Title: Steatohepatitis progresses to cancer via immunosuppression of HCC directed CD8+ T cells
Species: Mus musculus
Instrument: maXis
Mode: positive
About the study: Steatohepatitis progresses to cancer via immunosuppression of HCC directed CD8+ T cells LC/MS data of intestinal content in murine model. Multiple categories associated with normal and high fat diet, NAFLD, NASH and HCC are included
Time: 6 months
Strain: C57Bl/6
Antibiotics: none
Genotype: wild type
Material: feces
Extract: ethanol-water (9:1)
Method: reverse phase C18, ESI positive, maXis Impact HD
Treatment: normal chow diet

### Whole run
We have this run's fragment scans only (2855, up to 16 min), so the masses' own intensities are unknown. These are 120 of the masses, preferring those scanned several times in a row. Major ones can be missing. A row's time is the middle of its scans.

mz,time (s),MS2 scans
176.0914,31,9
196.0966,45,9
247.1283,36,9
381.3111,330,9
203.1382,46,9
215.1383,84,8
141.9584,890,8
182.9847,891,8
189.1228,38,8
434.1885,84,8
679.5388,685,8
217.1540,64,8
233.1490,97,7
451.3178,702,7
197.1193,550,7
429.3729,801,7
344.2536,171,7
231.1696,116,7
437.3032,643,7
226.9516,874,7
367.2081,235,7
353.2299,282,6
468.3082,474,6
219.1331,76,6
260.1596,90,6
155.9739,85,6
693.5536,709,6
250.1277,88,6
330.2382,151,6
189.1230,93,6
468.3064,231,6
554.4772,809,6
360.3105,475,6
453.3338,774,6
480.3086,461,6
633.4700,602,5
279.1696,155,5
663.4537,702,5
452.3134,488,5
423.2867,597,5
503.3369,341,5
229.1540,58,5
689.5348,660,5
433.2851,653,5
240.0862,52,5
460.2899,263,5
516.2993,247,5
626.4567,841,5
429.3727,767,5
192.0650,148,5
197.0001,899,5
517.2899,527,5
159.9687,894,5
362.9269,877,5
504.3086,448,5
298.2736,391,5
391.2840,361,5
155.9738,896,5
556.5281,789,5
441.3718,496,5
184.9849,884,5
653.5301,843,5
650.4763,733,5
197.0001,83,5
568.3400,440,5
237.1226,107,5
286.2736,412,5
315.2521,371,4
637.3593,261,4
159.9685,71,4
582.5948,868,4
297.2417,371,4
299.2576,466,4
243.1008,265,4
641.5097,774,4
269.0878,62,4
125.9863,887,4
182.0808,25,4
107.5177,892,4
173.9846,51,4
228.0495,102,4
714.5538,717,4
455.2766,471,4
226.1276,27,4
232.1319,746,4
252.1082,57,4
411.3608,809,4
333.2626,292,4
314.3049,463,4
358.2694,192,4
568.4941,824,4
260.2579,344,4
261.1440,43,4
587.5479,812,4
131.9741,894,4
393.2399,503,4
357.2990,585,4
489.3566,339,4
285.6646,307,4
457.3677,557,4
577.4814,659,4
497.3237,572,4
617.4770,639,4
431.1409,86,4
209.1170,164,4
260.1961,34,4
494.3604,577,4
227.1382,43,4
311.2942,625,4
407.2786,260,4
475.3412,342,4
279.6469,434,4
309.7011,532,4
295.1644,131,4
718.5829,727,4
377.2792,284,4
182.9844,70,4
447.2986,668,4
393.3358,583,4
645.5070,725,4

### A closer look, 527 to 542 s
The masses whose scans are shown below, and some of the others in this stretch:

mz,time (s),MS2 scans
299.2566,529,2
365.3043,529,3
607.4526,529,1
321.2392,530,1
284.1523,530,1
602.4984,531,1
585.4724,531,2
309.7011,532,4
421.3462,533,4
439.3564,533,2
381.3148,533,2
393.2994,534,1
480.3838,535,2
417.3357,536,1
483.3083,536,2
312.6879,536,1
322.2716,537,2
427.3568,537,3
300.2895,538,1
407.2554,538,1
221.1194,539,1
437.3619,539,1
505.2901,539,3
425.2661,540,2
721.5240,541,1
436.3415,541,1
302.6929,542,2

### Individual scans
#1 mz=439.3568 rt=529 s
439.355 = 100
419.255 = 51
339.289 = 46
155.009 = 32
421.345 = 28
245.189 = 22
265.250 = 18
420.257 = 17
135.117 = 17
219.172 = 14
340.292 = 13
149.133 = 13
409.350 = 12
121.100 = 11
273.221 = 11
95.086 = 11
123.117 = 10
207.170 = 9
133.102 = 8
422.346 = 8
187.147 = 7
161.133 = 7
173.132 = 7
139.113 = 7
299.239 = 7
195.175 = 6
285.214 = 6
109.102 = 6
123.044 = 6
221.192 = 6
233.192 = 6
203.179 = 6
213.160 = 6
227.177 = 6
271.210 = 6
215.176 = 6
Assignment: Ion formula probably C30H47O2+.

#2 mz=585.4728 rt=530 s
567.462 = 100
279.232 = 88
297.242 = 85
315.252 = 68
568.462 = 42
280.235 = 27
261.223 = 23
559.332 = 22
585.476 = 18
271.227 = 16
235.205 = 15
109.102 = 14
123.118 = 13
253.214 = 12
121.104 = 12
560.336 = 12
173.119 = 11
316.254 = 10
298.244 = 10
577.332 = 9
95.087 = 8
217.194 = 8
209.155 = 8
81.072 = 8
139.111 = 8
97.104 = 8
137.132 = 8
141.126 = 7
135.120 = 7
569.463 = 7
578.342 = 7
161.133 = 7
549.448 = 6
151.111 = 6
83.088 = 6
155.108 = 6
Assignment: Ion formula probably C34H65O7+.
Assigned peaks: 137.132 C10H17+; 139.111 C9H15O+; 141.126 C9H17O+; 151.111 C10H15O+; 161.133 C12H17+; 209.155 C13H21O2+; 217.194 C16H25+; 235.205 C16H27O+; 261.223 C18H29O+; 271.227 C16H31O3+; 279.232 C18H31O2+; 297.242 C18H33O3+; 315.252 C18H35O4+; 549.448 C34H61O5+; 567.462 C34H63O6+; 585.476 C34H65O7+ precursor

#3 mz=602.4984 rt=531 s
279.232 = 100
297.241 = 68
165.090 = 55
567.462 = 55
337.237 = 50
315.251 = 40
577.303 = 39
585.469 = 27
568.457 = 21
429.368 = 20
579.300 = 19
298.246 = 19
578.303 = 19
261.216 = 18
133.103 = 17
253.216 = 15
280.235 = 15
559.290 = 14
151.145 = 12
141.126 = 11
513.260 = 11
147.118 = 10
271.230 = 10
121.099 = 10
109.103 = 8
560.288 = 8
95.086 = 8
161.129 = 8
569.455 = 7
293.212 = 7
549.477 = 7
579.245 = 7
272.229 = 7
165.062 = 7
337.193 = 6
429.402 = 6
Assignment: Ion formula C34H68NO7+; adduct and structure open. Another ion of the same compound would help confirm this.
Assigned peaks: 95.086 C7H11+; 141.126 C9H17O+; 147.118 C11H15+; 165.090 C10H13O2+; 253.216 C16H29O2+; 279.232 C18H31O2+; 293.212 C18H29O3+; 297.241 C18H33O3+; 315.251 C18H35O4+; 567.462 C34H63O6+; 568.457 C33H62NO6+; 585.469 C34H65O7+

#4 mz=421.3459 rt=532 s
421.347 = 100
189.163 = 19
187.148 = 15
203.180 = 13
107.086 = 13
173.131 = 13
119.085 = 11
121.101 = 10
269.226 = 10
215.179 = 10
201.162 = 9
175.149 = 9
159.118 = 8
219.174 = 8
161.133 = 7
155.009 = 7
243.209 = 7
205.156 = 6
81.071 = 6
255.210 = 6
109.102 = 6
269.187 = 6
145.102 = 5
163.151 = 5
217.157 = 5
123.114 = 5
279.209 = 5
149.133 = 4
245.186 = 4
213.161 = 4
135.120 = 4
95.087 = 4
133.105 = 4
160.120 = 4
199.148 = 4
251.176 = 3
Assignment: Ion formula C30H45O+; adduct and structure open.
Assigned peaks: 107.086 C8H11+; 109.102 C8H13+; 119.085 C9H11+; 121.101 C9H13+; 149.133 C11H17+; 159.118 C12H15+; 161.133 C12H17+; 173.131 C13H17+; 187.148 C14H19+; 189.163 C14H21+; 199.148 C15H19+; 203.180 C15H23+; 215.179 C16H23+; 219.174 C15H23O+; 255.210 C19H27+; 269.226 C20H29+; 421.347 C30H45O+ precursor

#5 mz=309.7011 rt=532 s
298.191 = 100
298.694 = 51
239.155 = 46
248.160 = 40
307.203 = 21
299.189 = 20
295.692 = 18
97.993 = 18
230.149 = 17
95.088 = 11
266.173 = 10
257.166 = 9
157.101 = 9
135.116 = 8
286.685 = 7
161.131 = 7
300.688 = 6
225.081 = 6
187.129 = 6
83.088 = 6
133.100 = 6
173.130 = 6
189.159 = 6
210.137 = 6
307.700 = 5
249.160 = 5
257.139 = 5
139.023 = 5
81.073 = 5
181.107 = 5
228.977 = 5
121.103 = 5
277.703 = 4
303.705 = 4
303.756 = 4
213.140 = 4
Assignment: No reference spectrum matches. Formula: undetermined.

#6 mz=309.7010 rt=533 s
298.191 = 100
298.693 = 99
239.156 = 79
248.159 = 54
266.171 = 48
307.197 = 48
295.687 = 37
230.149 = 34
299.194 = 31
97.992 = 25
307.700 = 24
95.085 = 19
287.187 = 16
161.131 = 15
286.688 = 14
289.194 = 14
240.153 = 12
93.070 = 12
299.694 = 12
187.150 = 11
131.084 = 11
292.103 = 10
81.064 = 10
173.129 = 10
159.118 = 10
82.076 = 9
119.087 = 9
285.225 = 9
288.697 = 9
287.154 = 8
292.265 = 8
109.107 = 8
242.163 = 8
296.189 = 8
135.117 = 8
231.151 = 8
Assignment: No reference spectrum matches. Formula: undetermined. Fragments with one fitting formula: 95.085 C7H11+, 93.070 C7H9+.

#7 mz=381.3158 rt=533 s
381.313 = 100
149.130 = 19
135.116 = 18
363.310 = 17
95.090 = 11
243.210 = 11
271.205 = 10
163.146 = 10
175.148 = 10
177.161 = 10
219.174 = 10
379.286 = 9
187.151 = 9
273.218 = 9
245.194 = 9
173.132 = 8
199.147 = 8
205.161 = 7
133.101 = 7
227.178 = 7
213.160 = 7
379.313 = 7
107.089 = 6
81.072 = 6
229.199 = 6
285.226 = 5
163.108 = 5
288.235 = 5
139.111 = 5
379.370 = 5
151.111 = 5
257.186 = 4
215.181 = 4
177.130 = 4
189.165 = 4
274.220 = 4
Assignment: Ion formula probably C27H41O+. This scan alone may not settle the call.

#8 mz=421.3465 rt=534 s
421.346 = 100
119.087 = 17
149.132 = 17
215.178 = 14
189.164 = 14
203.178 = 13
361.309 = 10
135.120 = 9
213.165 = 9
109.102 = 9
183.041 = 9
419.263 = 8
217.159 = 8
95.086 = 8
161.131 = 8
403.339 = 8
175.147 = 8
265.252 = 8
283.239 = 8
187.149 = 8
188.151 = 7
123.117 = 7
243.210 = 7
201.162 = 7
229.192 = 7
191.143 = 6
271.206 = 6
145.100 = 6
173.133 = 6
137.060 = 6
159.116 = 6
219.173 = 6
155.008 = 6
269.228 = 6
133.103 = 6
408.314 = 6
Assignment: Ion formula C30H45O+; adduct and structure open. This scan alone may not settle the call.

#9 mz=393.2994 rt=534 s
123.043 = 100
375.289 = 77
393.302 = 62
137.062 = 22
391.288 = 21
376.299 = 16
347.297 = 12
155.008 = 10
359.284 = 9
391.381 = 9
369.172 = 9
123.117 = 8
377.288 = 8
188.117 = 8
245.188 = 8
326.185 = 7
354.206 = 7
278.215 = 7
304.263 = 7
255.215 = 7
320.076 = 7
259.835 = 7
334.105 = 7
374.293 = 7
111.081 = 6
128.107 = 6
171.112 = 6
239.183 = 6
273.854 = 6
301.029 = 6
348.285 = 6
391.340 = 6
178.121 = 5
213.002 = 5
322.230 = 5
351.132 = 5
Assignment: Ion formula C24H41O4+; adduct and structure open.
Assigned peaks: 111.081 C7H11O+; 123.043 C7H7O2+; 123.117 C9H15+; 375.289 C24H39O3+; 376.299 C24H40O3+•; 393.302 C24H41O4+ precursor

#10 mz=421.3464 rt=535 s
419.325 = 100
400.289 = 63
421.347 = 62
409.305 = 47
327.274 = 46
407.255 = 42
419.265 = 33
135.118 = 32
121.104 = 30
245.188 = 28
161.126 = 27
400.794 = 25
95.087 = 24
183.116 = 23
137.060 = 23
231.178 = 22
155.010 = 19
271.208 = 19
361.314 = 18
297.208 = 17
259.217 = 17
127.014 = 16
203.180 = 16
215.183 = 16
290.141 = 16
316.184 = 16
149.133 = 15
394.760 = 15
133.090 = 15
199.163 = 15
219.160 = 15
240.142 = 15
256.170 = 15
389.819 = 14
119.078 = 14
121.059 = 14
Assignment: Ion formula C30H45O+; adduct and structure open. This scan alone may not settle the call. Much of the strong signal is not assigned to this ion.

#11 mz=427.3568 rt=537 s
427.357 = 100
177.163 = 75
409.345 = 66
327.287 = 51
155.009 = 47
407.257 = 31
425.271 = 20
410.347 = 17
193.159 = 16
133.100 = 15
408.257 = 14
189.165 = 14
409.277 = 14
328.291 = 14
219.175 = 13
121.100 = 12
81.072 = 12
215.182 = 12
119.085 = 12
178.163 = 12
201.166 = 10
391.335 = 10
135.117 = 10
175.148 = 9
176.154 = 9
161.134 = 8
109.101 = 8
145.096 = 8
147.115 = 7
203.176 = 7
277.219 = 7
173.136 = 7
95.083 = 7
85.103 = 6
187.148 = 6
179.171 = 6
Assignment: Ion formula C29H47O2+; adduct and structure open.

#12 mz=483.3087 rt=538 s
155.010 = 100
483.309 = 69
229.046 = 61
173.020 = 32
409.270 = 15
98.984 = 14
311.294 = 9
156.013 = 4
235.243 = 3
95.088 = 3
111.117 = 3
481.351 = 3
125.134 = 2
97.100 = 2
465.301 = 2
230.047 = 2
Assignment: Ion formula probably C23H48O8P+. Another ion of the same compound would help confirm this.
Assigned peaks: 98.984 H4O4P+; 155.010 C3H8O5P+; 173.020 C3H10O6P+; 229.046 C6H14O7P+; 311.294 C20H39O2+; 409.270 C20H42O6P+; 483.309 C23H48O8P+ precursor

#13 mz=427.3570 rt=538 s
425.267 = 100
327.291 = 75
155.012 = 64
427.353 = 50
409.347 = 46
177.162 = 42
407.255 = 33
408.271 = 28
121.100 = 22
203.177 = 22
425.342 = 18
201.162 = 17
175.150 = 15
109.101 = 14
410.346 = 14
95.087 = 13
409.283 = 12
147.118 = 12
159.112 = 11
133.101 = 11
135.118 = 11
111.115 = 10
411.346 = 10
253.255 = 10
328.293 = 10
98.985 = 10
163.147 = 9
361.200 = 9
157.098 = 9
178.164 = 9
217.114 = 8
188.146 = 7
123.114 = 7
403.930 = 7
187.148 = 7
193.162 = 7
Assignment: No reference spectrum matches. Formula: undetermined. Mass differences fit H2O to 409.347. Fragments with one fitting formula: 133.101 C10H13+, 109.101 C8H13+.

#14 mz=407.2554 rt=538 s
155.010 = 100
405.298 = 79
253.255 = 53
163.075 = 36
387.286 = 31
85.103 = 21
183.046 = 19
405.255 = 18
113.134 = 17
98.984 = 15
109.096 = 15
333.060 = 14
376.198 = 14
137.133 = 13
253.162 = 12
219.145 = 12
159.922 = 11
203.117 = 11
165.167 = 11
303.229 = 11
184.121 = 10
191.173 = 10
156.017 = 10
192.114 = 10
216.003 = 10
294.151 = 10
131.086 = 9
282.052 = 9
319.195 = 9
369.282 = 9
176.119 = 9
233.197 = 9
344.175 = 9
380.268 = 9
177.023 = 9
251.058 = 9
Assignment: Ion formula probably C20H40O6P+.

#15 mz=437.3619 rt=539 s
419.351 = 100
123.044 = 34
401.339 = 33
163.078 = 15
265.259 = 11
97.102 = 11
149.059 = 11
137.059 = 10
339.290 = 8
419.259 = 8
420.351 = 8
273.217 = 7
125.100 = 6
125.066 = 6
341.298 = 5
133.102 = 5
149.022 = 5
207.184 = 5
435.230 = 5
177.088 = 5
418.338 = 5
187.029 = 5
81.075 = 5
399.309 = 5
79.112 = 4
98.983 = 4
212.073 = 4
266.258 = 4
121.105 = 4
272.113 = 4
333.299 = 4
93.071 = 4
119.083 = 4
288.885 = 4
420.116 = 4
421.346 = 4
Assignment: Ion formula C27H49O4+; adduct and structure open.
Assigned peaks: 93.071 C7H9+; 97.102 C7H13+; 123.044 C7H7O2+; 133.102 C10H13+; 137.059 C8H9O2+; 149.059 C9H9O2+; 333.299 C19H41O4+; 339.290 C21H39O3+; 401.339 C27H45O2+; 419.351 C27H47O3+

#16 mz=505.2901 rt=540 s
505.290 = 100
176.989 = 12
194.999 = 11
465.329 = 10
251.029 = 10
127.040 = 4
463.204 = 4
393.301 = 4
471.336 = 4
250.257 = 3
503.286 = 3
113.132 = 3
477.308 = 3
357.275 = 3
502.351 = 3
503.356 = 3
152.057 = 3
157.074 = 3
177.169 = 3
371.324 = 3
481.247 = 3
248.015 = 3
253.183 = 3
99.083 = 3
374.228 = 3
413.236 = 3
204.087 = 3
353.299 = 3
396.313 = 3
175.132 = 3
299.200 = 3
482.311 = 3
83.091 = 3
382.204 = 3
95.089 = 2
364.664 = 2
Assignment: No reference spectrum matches. Formula: undetermined. Fragments with one fitting formula: 127.040 C6H7O3+, 113.132 C8H17+.

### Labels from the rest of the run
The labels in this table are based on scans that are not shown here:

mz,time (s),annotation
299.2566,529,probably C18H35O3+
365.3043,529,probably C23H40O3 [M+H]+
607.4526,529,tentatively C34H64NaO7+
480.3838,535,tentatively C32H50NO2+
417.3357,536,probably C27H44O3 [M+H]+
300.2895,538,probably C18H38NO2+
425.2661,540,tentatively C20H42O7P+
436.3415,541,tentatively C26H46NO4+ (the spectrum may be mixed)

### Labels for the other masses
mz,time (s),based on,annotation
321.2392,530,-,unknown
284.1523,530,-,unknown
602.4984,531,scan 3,probably C34H68NO7+
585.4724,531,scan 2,tentatively C34H65O7+
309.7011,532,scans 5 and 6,unknown
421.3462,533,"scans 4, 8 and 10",C30H45O+
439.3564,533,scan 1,tentatively C30H47O2+
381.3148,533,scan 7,tentatively C27H41O+
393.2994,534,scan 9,C24H41O4+
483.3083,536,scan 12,tentatively C23H48O8P+
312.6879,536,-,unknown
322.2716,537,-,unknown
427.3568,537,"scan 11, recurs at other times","probably C29H47O2+ (perhaps background, or a peak's tail)"
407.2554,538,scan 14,tentatively C20H40O6P+
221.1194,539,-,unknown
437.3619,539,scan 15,C27H49O4+
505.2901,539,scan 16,unknown
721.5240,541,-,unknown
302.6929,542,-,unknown